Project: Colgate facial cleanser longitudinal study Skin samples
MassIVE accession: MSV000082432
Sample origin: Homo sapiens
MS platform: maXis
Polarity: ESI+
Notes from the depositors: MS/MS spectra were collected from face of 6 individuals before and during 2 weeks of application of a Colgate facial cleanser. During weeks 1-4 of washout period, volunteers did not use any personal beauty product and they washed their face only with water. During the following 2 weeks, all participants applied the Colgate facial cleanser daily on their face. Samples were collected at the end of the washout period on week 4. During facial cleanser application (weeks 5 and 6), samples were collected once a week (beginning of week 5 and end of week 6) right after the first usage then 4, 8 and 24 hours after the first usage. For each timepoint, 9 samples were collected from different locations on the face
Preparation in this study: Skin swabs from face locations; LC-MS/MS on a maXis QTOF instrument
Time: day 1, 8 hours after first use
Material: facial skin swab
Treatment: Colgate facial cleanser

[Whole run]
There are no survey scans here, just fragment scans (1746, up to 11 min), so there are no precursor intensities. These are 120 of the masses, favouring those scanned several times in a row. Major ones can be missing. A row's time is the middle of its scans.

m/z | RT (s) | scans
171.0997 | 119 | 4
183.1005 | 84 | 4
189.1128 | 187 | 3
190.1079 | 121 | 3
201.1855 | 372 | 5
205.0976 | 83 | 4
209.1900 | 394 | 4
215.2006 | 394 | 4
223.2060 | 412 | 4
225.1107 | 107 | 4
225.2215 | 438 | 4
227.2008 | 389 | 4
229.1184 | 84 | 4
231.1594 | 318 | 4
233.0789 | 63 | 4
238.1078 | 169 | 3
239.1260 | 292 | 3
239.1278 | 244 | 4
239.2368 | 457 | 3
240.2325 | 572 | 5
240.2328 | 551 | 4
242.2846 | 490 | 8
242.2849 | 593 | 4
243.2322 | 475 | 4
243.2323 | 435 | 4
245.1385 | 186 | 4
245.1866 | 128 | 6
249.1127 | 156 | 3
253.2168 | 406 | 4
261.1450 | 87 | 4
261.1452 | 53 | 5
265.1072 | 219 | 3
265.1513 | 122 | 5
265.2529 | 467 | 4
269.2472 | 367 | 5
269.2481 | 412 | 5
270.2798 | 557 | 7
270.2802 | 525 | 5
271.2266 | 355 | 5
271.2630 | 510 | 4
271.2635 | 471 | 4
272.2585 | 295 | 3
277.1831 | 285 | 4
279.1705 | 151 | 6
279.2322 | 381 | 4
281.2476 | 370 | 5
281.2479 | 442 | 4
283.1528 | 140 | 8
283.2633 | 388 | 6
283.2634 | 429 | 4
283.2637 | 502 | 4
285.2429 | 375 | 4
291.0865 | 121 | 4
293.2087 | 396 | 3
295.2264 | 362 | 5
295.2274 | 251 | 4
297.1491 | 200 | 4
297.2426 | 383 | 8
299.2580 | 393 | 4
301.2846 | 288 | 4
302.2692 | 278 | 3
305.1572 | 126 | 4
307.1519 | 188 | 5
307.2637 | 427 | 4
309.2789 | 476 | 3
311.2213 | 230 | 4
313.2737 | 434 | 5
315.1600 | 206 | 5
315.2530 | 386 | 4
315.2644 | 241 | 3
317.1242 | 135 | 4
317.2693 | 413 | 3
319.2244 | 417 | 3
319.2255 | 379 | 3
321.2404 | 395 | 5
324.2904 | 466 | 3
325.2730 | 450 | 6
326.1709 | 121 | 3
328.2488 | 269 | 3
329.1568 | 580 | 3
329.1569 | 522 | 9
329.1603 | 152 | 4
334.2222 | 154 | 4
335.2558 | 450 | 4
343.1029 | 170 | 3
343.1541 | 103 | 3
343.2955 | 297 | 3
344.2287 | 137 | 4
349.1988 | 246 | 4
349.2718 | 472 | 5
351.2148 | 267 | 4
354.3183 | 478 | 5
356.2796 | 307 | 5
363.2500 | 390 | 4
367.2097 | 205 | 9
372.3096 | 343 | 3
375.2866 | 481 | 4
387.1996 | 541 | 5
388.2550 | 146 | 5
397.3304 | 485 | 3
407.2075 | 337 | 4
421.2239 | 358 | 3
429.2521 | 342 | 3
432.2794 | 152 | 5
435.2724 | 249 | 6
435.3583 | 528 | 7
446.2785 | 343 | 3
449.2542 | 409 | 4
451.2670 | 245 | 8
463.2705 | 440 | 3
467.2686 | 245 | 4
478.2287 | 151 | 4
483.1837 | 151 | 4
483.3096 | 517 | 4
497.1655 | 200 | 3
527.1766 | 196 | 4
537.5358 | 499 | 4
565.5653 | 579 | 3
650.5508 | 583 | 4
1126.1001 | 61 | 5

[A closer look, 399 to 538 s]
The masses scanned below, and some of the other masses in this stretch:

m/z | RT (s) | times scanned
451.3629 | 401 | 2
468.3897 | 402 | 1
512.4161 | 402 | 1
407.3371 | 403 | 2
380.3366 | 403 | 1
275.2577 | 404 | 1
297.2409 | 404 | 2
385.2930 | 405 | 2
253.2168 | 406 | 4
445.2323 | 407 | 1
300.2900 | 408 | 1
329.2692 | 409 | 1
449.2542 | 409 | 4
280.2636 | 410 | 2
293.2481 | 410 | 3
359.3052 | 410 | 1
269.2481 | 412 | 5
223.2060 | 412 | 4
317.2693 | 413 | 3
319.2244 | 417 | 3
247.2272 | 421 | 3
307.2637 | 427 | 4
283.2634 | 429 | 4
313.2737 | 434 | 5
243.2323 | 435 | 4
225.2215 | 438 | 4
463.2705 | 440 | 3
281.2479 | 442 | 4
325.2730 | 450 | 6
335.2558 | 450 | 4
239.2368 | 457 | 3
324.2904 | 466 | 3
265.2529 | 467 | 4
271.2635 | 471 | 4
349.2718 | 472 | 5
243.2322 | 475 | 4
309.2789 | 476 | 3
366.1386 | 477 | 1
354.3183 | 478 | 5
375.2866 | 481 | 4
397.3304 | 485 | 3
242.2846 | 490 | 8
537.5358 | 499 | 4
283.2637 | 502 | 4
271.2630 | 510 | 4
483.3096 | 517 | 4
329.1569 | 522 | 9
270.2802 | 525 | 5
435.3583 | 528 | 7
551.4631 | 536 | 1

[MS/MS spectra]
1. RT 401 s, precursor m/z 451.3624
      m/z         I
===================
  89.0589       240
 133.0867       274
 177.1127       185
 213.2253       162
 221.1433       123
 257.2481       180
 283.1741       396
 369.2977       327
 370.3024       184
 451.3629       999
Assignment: Ion C24H51O7+, likely [M+H]+ of C24H50O7; structure open. This scan alone may not settle the call. Confidence 0.77.
Assigned peaks: 451.3629 C24H51O7+ (precursor) | 283.1741 C12H27O7+ | 257.2481 C16H33O2+

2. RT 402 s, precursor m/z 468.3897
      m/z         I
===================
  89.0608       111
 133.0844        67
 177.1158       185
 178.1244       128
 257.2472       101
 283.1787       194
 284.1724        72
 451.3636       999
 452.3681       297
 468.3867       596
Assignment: Comes out with scan 1, and together they fit one molecule, C24H50O7, as [M+H]+ there and [M+NH4]+ here. [M+NH4]+ of C24H50O7; a weak lead is Hexaethylene glycol monododecyl ether, CCCCCCCCCCCCOCCOCCOCCOCCOCCOCCO or something close to it. Confidence 0.66. Class: Organooxygen compounds.
Assigned peaks: 468.3867 C24H54NO7+ (precursor) | 451.3636 C24H51O7+ | 284.1724 C11H26NO7+ | 257.2472 C16H33O2+ | 178.1244 C11H16NO+

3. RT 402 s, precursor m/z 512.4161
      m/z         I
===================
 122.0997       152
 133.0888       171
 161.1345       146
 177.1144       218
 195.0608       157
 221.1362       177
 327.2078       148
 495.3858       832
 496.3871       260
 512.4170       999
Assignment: Best ion formula, uncertain: C26H58NO8+.

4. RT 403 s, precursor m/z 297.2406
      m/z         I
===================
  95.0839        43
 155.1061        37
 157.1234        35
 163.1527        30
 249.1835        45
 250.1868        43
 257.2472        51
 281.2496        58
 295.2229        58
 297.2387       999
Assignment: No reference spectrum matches. No confident formula.

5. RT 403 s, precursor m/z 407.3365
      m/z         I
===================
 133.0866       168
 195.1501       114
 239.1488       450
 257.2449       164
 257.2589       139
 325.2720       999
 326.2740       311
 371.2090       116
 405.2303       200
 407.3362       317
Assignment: [M+H]+ of C22H46O6; probably Laureth-5, CCCCCCCCCCCCOCCOCCOCCOCCOCCO or a near isomer. Confidence 0.70. Class: Organooxygen compounds. This scan alone may not settle the call.
Candidates for C22H46O6 [M+H]+, with the chance of each: Laureth-5, CCCCCCCCCCCCOCCOCCOCCOCCOCCO, p=0.38 | other, p=0.62
Assigned peaks: 407.3362 C22H47O6+ (precursor) | 325.2720 C20H37O3+ | 239.1488 C10H23O6+

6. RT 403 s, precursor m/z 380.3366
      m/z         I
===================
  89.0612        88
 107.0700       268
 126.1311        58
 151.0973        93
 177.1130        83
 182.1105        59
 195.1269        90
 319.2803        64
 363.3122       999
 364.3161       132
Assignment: [M+NH4]+ of C20H42O5; probably 3,6,9,12-Tetraoxatetracosan-1-ol, CCCCCCCCCCCCOCCOCCOCCOCCO or a near isomer. Confidence 0.79.
Assigned peaks: 363.3122 C20H43O5+ | 151.0973 C6H15O4+ | 107.0700 C4H11O3+

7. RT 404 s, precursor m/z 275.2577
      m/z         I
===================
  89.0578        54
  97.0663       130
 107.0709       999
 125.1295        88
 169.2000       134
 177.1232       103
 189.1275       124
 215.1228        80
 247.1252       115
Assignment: [M+H]+ of C16H34O3; a weak lead is 2-(2-dodecoxyethoxy)ethanol, CCCCCCCCCCCCOCCOCCO or something close to it. This scan alone may not settle the call. Confidence 0.62.
Assigned peaks: 107.0709 C4H11O3+ | 97.0663 C6H9O+

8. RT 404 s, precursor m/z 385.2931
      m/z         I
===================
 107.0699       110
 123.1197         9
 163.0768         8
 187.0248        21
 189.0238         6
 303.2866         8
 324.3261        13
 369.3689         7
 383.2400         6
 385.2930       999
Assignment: Elutes with scan 6, and the two masses fit one molecule, C20H42O5, as [M+NH4]+ there and [M+Na]+ here. [M+Na]+ of C20H42O5; a weak lead is 3,6,9,12-Tetraoxatetracosan-1-ol, CCCCCCCCCCCCOCCOCCOCCOCCO or something close to it. Confidence 0.69. Class: Organooxygen compounds. This ion alone may not settle the call.
Assigned peaks: 385.2930 C20H42NaO5+ (precursor) | 107.0699 C4H11O3+

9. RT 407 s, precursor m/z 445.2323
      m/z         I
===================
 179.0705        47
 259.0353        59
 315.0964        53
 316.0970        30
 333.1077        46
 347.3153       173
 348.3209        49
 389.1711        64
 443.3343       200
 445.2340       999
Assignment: Best ion formula, uncertain: C20H39NaO7P+. This scan alone may not settle the call.

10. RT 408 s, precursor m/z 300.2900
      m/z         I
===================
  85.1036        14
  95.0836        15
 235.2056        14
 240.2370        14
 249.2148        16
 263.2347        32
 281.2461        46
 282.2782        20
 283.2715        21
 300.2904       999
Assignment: Best ion formula, uncertain: C18H38NO2+.

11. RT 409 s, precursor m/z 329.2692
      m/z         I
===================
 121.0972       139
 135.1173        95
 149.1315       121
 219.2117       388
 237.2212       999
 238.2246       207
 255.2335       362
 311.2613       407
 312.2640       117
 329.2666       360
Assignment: Probably MG 16:1, C19H36O4, as [M+H]+. Confidence 0.76.
Assigned peaks: 329.2666 C19H37O4+ (precursor) | 311.2613 C19H35O3+ | 255.2335 C16H31O2+ | 237.2212 C16H29O+ | 219.2117 C16H27+ | 135.1173 C10H15+

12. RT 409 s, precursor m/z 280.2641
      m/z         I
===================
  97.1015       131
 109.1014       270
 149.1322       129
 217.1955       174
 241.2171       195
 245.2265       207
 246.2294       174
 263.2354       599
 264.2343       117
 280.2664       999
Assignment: Best ion formula, uncertain: C18H34NO+.

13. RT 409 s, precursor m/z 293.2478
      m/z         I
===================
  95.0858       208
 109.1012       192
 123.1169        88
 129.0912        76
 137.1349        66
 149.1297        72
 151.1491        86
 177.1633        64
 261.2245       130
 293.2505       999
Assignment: Ion formula C19H33O2+; adduct and structure open.

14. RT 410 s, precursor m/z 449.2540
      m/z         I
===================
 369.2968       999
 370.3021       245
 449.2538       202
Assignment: [M+Na]+ of C20H42O7S; probably 2-[2-(2-tetradecoxyethoxy)ethoxy]ethyl hydrogen sulfate, CCCCCCCCCCCCCCOCCOCCOCCOS(=O)(=O)O or a near isomer. Confidence 0.79. Class: Organic sulfuric acids and derivatives.
Assigned peaks: 449.2538 C20H42NaO7S+ (precursor) | 369.2968 C20H42NaO4+

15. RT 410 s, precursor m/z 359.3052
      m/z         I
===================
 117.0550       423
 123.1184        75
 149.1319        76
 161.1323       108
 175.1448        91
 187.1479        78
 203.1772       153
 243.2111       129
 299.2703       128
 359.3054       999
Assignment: Best ion formula, uncertain: C23H39N2O+. This scan alone may not settle the call.

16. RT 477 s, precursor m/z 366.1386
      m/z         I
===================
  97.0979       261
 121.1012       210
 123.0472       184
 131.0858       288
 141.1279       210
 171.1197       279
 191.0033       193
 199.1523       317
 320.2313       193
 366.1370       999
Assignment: Best ion formula, uncertain: C20H22NaO5+. The selected precursor is its M+1 isotope peak.

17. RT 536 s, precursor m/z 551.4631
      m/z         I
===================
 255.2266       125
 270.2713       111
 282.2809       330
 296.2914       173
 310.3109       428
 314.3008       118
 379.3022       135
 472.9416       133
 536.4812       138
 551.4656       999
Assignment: Best ion formula, uncertain: C32H64NaO5+. This ion alone may not settle the call. Much of the strong signal is not assigned to this ion.

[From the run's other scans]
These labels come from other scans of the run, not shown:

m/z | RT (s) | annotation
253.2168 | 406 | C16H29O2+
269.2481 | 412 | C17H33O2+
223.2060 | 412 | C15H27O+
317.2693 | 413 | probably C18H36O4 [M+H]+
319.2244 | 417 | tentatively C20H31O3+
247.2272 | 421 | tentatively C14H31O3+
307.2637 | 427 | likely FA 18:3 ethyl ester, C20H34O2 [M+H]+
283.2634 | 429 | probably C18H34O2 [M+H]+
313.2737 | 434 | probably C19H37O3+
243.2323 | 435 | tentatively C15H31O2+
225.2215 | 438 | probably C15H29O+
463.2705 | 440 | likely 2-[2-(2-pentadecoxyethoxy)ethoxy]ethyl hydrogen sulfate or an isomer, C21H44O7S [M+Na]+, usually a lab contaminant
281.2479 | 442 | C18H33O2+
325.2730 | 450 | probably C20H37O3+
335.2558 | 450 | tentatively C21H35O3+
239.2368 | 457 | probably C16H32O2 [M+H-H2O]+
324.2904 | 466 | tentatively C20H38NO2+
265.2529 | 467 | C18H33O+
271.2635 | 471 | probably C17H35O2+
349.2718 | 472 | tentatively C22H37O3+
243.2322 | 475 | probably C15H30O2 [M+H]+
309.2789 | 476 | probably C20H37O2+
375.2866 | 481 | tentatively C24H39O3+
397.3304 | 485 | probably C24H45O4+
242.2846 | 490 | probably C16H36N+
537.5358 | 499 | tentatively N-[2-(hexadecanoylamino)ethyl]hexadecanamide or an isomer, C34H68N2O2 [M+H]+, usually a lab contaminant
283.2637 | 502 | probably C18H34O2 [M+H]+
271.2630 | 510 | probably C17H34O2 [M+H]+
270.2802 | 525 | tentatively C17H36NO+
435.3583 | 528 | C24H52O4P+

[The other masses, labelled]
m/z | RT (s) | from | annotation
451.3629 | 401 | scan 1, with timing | probably [M+H]+ of the molecule that gives 468.3897 (tentatively Hexaethylene glycol monododecyl ether or an isomer), usually a lab contaminant
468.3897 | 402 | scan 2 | tentatively Hexaethylene glycol monododecyl ether or an isomer, C24H50O7 [M+NH4]+, usually a lab contaminant
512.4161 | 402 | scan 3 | tentatively C26H58NO8+
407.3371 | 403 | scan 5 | likely Laureth-5 or an isomer, C22H46O6 [M+H]+, usually a lab contaminant
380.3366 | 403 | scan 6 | likely 3,6,9,12-Tetraoxatetracosan-1-ol or an isomer, C20H42O5 [M+NH4]+, usually a lab contaminant
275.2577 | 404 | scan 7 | tentatively 2-(2-dodecoxyethoxy)ethanol or an isomer, C16H34O3 [M+H]+, usually a lab contaminant
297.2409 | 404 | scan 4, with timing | probably [M+Na]+ of the molecule that gives 275.2577 (tentatively 2-(2-dodecoxyethoxy)ethanol or an isomer), usually a lab contaminant
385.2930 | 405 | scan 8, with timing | probably [M+Na]+ of the molecule that gives 380.3366 (likely 3,6,9,12-Tetraoxatetracosan-1-ol or an isomer), usually a lab contaminant
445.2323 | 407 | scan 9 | tentatively C20H39NaO7P+
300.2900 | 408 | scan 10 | tentatively C18H38NO2+
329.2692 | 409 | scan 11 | likely MG 16:1, C19H36O4 [M+H]+
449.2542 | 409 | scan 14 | likely 2-[2-(2-tetradecoxyethoxy)ethoxy]ethyl hydrogen sulfate or an isomer, C20H42O7S [M+Na]+, usually a lab contaminant
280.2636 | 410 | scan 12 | tentatively C18H34NO+
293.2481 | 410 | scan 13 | probably C19H33O2+
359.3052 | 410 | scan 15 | tentatively C23H39N2O+
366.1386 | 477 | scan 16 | perhaps an isotope peak of C20H22NaO5+
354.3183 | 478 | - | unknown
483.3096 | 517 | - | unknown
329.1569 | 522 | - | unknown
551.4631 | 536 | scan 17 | tentatively C32H64NaO5+ (the spectrum may be mixed)

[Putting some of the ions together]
- At 402 s, 2 masses probably come from one molecule, tentatively Hexaethylene glycol monododecyl ether or an isomer (C24H50O7), usually a lab contaminant: 468.3897 [M+NH4]+ and 451.3629 [M+H]+.
- At 403 s, 2 masses probably come from one molecule, likely 3,6,9,12-Tetraoxatetracosan-1-ol or an isomer (C20H42O5), usually a lab contaminant: 380.3366 [M+NH4]+ and 385.2930 [M+Na]+.
- At 404 s, 2 masses probably come from one molecule, tentatively 2-(2-dodecoxyethoxy)ethanol or an isomer (C16H34O3), usually a lab contaminant: 275.2577 [M+H]+ and 297.2409 [M+Na]+.